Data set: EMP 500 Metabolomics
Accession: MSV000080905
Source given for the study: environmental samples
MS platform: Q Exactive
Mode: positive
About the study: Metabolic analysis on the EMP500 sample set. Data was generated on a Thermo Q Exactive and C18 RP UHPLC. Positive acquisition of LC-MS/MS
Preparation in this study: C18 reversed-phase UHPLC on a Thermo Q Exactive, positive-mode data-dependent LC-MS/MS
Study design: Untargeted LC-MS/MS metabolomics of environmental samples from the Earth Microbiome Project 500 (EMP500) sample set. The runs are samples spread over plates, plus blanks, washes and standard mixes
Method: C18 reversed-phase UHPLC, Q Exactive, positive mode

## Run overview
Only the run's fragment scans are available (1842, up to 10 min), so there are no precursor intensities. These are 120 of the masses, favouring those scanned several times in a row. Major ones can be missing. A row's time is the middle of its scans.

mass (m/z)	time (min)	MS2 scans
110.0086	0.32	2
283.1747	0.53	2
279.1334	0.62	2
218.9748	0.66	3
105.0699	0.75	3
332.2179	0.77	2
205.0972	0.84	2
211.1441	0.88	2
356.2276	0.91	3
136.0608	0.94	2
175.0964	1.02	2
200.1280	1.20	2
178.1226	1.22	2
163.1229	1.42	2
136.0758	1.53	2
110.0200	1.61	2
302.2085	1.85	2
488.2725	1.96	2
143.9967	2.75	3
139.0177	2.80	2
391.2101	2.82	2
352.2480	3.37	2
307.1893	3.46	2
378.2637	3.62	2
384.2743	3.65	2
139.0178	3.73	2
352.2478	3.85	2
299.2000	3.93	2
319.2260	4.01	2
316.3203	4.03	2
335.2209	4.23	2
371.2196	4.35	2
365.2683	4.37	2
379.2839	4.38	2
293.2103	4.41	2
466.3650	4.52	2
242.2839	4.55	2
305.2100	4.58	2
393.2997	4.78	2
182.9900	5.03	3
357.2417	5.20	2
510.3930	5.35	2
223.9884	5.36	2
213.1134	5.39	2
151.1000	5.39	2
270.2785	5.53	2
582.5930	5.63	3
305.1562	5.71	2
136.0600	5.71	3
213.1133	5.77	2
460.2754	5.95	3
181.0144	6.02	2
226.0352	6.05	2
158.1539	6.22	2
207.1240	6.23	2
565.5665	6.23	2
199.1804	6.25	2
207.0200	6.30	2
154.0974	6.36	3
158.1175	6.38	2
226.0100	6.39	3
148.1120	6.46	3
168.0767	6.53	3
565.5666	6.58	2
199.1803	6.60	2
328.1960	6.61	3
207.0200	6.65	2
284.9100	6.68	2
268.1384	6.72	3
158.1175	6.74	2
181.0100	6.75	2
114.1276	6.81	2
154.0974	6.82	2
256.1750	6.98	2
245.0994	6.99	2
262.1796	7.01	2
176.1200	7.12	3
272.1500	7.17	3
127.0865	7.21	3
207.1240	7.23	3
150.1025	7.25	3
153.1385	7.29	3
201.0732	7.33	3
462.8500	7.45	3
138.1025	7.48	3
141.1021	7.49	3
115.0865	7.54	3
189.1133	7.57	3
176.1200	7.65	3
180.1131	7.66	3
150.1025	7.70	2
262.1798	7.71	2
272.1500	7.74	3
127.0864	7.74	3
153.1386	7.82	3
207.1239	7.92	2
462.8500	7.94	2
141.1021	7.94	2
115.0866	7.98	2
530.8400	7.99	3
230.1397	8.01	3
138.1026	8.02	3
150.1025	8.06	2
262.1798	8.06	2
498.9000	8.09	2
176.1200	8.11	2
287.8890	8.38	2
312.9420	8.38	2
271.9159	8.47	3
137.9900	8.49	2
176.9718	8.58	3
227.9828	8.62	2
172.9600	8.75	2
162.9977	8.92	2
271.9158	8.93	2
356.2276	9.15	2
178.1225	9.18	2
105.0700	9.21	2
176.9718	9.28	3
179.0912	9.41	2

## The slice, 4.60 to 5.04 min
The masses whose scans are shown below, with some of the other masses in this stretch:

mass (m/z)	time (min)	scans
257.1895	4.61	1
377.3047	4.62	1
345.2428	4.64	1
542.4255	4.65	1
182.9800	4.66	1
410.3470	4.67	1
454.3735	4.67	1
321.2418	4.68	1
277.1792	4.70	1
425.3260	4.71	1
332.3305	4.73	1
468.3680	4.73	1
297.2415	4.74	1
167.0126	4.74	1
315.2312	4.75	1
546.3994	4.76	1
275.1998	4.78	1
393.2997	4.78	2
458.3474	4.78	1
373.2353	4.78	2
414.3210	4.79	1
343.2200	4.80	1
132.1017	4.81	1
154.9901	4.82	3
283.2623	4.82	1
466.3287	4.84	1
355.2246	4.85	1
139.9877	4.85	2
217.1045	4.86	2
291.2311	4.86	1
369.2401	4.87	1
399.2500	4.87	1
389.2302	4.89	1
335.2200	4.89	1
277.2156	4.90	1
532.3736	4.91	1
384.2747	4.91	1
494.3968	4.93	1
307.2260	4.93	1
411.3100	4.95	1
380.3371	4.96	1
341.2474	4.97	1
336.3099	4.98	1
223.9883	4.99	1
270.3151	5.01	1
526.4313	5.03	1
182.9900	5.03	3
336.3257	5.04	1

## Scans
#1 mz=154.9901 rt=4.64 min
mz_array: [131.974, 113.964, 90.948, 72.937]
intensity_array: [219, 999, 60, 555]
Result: Reads as inorganic or metal-containing ion. Confidence 0.80.

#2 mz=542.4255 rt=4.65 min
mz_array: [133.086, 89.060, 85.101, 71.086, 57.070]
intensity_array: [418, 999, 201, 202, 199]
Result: Tentatively CCCCCCCCCCCOCCOCCOCCOCCOCCOCCOCCOCCO or a related isomer (C27H56O9, [M+NH4]+). Confidence 0.59. Class: Organooxygen compounds.
Peak assignments: 57.070 C4H9+ | 71.086 C5H11+ | 85.101 C6H13+ | 89.060 C4H9O2+ | 133.086 C6H13O3+

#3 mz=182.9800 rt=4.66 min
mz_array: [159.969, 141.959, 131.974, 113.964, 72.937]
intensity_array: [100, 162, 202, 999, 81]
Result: Reads as inorganic or metal-containing ion. Confidence 0.80.

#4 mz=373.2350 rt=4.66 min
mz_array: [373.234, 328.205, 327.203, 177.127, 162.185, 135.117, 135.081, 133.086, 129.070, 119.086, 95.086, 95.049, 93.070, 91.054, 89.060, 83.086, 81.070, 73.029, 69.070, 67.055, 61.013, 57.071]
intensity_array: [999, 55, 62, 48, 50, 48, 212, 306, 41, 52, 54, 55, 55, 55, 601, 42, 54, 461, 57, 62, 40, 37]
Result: Ion C21H34NaO4+, likely [M+Na]+ of C21H34O4; structure open. Another ion of the same compound would help confirm this. Confidence 0.85.
Peak assignments: 57.071 C4H9+ | 67.055 C5H7+ | 69.070 C5H9+ | 73.029 C3H5O2+ | 81.070 C6H9+ | 83.086 C6H11+ | 91.054 C7H7+ | 93.070 C7H9+ | 95.049 C6H7O+ | 95.086 C7H11+ | 119.086 C9H11+ | 129.070 C10H9+ | 135.081 C9H11O+ | 135.117 C10H15+ | 177.127 C12H17O+ | 373.234 C21H34NaO4+ precursor

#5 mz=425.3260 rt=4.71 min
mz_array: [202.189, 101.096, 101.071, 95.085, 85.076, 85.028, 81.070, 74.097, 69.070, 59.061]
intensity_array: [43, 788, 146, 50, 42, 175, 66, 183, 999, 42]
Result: Composition C25H45O5+; not identified further. This scan alone may not settle the call. Confidence 0.92.
Peak assignments: 69.070 C5H9+ | 81.070 C6H9+ | 85.028 C4H5O2+ | 95.085 C7H11+ | 101.096 C6H13O+

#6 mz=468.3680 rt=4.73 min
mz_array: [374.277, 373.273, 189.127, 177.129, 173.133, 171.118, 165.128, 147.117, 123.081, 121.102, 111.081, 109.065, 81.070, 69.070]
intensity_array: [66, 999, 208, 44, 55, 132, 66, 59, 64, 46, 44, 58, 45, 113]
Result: Ion formula probably C27H50NO5+. Confidence 0.82.
Peak assignments: 69.070 C5H9+ | 81.070 C6H9+ | 109.065 C7H9O+ | 111.081 C7H11O+ | 121.102 C9H13+ | 123.081 C8H11O+ | 147.117 C11H15+ | 165.128 C11H17O+ | 171.118 C13H15+ | 173.133 C13H17+ | 189.127 C13H17O+ | 373.273 C24H37O3+

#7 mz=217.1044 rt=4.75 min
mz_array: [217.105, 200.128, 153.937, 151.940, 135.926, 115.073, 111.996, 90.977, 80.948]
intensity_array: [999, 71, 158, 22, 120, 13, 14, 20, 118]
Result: Reads as inorganic or metal-containing ion. Confidence 0.80.

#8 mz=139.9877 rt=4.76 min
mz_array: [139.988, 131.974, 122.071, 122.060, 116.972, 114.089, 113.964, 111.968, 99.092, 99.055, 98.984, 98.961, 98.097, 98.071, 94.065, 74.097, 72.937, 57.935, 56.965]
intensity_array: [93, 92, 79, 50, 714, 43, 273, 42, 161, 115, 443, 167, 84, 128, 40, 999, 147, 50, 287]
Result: Reads as inorganic or metal-containing ion. Confidence 0.80.

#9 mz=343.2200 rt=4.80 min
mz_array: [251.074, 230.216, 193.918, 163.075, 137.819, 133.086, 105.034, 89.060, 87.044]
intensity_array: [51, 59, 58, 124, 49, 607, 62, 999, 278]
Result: Small ions: 89.060 C4H9O2+, 87.044 C4H7O2+. Commonly read as 89.060 (polyethylene glycol unit), though other structures fit.

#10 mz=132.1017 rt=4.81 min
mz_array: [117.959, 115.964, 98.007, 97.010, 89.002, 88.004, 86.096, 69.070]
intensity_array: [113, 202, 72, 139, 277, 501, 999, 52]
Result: Ion C6H14NO2+, likely [M+H]+ of C6H13NO2; structure open. Some main peaks are unassigned, so the spectrum may be mixed.

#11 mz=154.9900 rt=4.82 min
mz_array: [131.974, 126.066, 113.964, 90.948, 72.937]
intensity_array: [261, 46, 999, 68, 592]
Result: Reads as inorganic or metal-containing ion. Confidence 0.80.

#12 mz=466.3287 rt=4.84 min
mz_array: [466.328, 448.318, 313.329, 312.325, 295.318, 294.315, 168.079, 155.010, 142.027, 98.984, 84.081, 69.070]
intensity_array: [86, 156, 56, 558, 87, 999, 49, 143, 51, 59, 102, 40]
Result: Ion C23H49NO6P+, likely [M+H]+ of C23H48NO6P; structure open. Confidence 0.96. Class: Glycerophospholipids.
Peak assignments: 69.070 C5H9+ | 84.081 C5H10N+ | 98.984 H4O4P+ | 142.027 C2H9NO4P+ | 155.010 C3H8O5P+ | 168.079 C5H15NO3P+ | 294.315 C20H40N+ | 312.325 C20H42NO+ | 448.318 C23H47NO5P+ loss of H2O | 466.328 C23H49NO6P+ precursor

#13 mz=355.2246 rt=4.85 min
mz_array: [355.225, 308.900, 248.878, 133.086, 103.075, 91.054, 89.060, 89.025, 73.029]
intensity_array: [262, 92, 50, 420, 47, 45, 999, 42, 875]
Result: Ion formula probably C23H31O3+. This scan alone may not settle the call. Confidence 0.75.
Peak assignments: 73.029 C3H5O2+ | 91.054 C7H7+ | 103.075 C5H11O2+ | 355.225 C23H31O3+ precursor

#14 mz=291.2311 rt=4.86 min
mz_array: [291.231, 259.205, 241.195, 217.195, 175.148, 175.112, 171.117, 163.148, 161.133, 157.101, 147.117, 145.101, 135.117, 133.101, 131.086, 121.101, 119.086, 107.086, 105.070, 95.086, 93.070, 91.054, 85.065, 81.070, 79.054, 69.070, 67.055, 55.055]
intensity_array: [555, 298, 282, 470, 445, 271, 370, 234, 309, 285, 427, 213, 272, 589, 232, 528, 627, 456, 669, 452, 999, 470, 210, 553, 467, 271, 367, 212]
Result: Composition C19H31O2+; not identified further. Confidence 1.00.
Peak assignments: 55.055 C4H7+ | 67.055 C5H7+ | 69.070 C5H9+ | 79.054 C6H7+ | 81.070 C6H9+ | 85.065 C5H9O+ | 91.054 C7H7+ | 93.070 C7H9+ | 95.086 C7H11+ | 105.070 C8H9+ | 107.086 C8H11+ | 119.086 C9H11+ | 121.101 C9H13+ | 131.086 C10H11+ | 133.101 C10H13+ | 135.117 C10H15+ | 145.101 C11H13+ | 147.117 C11H15+ | 157.101 C12H13+ | 161.133 C12H17+ | 163.148 C12H19+ | 175.112 C12H15O+ | 175.148 C13H19+ | 217.195 C16H25+ loss of C3H6O2 | 241.195 C18H25+ | 259.205 C18H27O+ loss of CH4O | 291.231 C19H31O2+ precursor

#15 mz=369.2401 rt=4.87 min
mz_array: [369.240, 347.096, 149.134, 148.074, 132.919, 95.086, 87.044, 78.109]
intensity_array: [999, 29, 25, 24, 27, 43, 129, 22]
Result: Ion formula probably C24H33O3+. This scan alone may not settle the call. Confidence 0.89.
Peak assignments: 87.044 C4H7O2+ | 95.086 C7H11+ | 369.240 C24H33O3+ precursor

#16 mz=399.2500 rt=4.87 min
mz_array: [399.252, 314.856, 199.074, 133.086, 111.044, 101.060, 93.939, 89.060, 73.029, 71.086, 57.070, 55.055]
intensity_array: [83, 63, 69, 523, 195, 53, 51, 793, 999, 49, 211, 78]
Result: [M+H]+ of C18H39O7P, probably Tri(butoxyethyl)phosphate, CCCCOCCOP(=O)(OCCOCCCC)OCCOCCCC. Confidence 0.82.
Structure candidates for C18H39O7P [M+H]+, most likely first: Tri(butoxyethyl)phosphate, CCCCOCCOP(=O)(OCCOCCCC)OCCOCCCC (82%) | none of these (18%)
Peak assignments: 55.055 C4H7+ | 57.070 C4H9+ from *CCCC | 71.086 C5H11+ | 73.029 C3H5O2+ | 89.060 C4H9O2+ | 101.060 C5H9O2+ | 111.044 C6H7O2+ | 133.086 C6H13O3+ | 199.074 C6H16O5P+ | 399.252 C18H40O7P+ precursor

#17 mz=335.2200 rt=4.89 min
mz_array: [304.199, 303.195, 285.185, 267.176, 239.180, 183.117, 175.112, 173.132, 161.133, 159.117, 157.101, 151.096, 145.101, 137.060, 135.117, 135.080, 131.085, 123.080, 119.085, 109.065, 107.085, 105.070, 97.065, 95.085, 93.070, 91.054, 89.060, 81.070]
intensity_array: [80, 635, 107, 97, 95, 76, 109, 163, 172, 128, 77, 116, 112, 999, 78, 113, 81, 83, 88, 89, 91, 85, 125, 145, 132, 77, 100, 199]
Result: Ion C20H31O4+, likely [M+H]+ of C20H30O4; structure open. Confidence 0.90.
Peak assignments: 81.070 C6H9+ | 91.054 C7H7+ | 93.070 C7H9+ | 95.085 C7H11+ | 97.065 C6H9O+ | 105.070 C8H9+ | 107.085 C8H11+ | 109.065 C7H9O+ | 119.085 C9H11+ | 123.080 C8H11O+ | 131.085 C10H11+ | 135.080 C9H11O+ | 135.117 C10H15+ | 137.060 C8H9O2+ | 145.101 C11H13+ | 151.096 C6H15O4+ | 157.101 C12H13+ | 159.117 C12H15+ | 161.133 C12H17+ | 173.132 C13H17+ | 175.112 C12H15O+ | 183.117 C14H15+ | 239.180 C18H23+ | 267.176 C19H23O+ | 285.185 C19H25O2+ | 303.195 C19H27O3+ loss of CH4O

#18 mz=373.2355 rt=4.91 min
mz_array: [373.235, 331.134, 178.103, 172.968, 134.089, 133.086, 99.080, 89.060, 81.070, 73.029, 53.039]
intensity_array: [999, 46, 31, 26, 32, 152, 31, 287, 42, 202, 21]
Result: Ion formula probably C23H33O4+. This scan alone may not settle the call. Confidence 0.87.
Peak assignments: 53.039 C4H5+ | 73.029 C3H5O2+ | 81.070 C6H9+ | 99.080 C6H11O+ | 373.235 C23H33O4+ precursor

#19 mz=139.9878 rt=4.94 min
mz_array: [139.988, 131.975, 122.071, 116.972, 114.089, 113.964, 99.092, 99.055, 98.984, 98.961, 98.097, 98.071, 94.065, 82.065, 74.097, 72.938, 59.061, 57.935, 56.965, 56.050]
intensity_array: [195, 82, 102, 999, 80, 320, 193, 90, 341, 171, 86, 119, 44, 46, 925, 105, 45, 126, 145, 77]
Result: Reads as inorganic or metal-containing ion. This scan alone may not settle the call. Confidence 0.78.

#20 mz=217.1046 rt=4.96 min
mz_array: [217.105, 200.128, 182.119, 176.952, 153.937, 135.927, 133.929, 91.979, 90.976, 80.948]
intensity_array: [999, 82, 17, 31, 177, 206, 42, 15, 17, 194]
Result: Reads as inorganic or metal-containing ion. Confidence 0.80.

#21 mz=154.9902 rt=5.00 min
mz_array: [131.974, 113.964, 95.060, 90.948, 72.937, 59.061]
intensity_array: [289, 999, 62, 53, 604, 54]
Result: Reads as inorganic or metal-containing ion. Confidence 0.80.

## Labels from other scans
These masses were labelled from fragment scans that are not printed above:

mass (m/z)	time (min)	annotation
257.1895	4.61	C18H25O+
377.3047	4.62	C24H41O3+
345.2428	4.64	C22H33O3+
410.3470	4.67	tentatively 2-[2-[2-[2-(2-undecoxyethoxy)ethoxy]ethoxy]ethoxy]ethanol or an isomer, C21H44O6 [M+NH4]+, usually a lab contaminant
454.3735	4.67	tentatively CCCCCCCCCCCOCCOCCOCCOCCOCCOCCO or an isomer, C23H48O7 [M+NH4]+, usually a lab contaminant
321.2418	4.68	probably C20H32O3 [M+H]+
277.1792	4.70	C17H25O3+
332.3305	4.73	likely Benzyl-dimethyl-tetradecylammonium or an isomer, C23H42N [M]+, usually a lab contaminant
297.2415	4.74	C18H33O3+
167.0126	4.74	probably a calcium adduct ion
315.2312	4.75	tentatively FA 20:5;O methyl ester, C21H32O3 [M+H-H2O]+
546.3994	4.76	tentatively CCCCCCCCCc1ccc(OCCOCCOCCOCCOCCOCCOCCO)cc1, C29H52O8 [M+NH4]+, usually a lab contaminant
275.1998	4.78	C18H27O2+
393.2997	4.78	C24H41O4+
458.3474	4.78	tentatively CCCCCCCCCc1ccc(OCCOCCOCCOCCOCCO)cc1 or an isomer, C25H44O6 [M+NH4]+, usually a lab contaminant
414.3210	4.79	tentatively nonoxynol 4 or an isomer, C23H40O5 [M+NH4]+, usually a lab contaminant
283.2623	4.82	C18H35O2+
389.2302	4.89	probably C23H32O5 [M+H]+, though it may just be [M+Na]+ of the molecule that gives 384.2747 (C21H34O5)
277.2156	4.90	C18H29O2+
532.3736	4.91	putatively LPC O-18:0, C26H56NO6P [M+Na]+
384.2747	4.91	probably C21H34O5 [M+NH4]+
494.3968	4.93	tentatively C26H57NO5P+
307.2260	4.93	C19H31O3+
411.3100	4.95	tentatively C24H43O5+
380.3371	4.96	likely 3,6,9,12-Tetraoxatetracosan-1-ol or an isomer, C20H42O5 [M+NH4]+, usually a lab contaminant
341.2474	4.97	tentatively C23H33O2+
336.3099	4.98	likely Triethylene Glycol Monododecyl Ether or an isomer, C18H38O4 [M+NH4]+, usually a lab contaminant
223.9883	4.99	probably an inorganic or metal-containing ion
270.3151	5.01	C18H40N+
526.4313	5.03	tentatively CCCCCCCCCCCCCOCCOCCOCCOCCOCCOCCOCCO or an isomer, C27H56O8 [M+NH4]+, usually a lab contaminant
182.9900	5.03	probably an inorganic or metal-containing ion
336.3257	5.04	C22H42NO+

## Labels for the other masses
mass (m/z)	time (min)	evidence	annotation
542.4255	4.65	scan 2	tentatively CCCCCCCCCCCOCCOCCOCCOCCOCCOCCOCCOCCO or an isomer, C27H56O9 [M+NH4]+, usually a lab contaminant
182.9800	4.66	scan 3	probably an inorganic or metal-containing ion
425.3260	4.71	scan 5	probably C25H45O5+
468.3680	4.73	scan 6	tentatively C27H50NO5+
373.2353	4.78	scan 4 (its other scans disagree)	probably C21H34O4 [M+Na]+
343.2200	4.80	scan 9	no label
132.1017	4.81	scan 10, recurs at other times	probably C6H13NO2 [M+H]+ (the spectrum may be mixed) (perhaps background, or a peak's tail)
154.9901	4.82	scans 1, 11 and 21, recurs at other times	probably an inorganic or metal-containing ion (perhaps background, or a peak's tail)
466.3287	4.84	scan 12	probably C23H48NO6P [M+H]+
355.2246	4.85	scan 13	tentatively C23H31O3+
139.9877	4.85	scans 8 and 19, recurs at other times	probably an inorganic or metal-containing ion (perhaps background, or a peak's tail)
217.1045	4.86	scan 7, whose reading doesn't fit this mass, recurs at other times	no label (perhaps background, or a peak's tail)
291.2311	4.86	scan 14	C19H31O2+
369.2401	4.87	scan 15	tentatively C24H33O3+
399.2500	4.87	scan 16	likely Tri(butoxyethyl)phosphate, C18H39O7P [M+H]+, usually a lab contaminant
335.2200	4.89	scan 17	probably C20H30O4 [M+H]+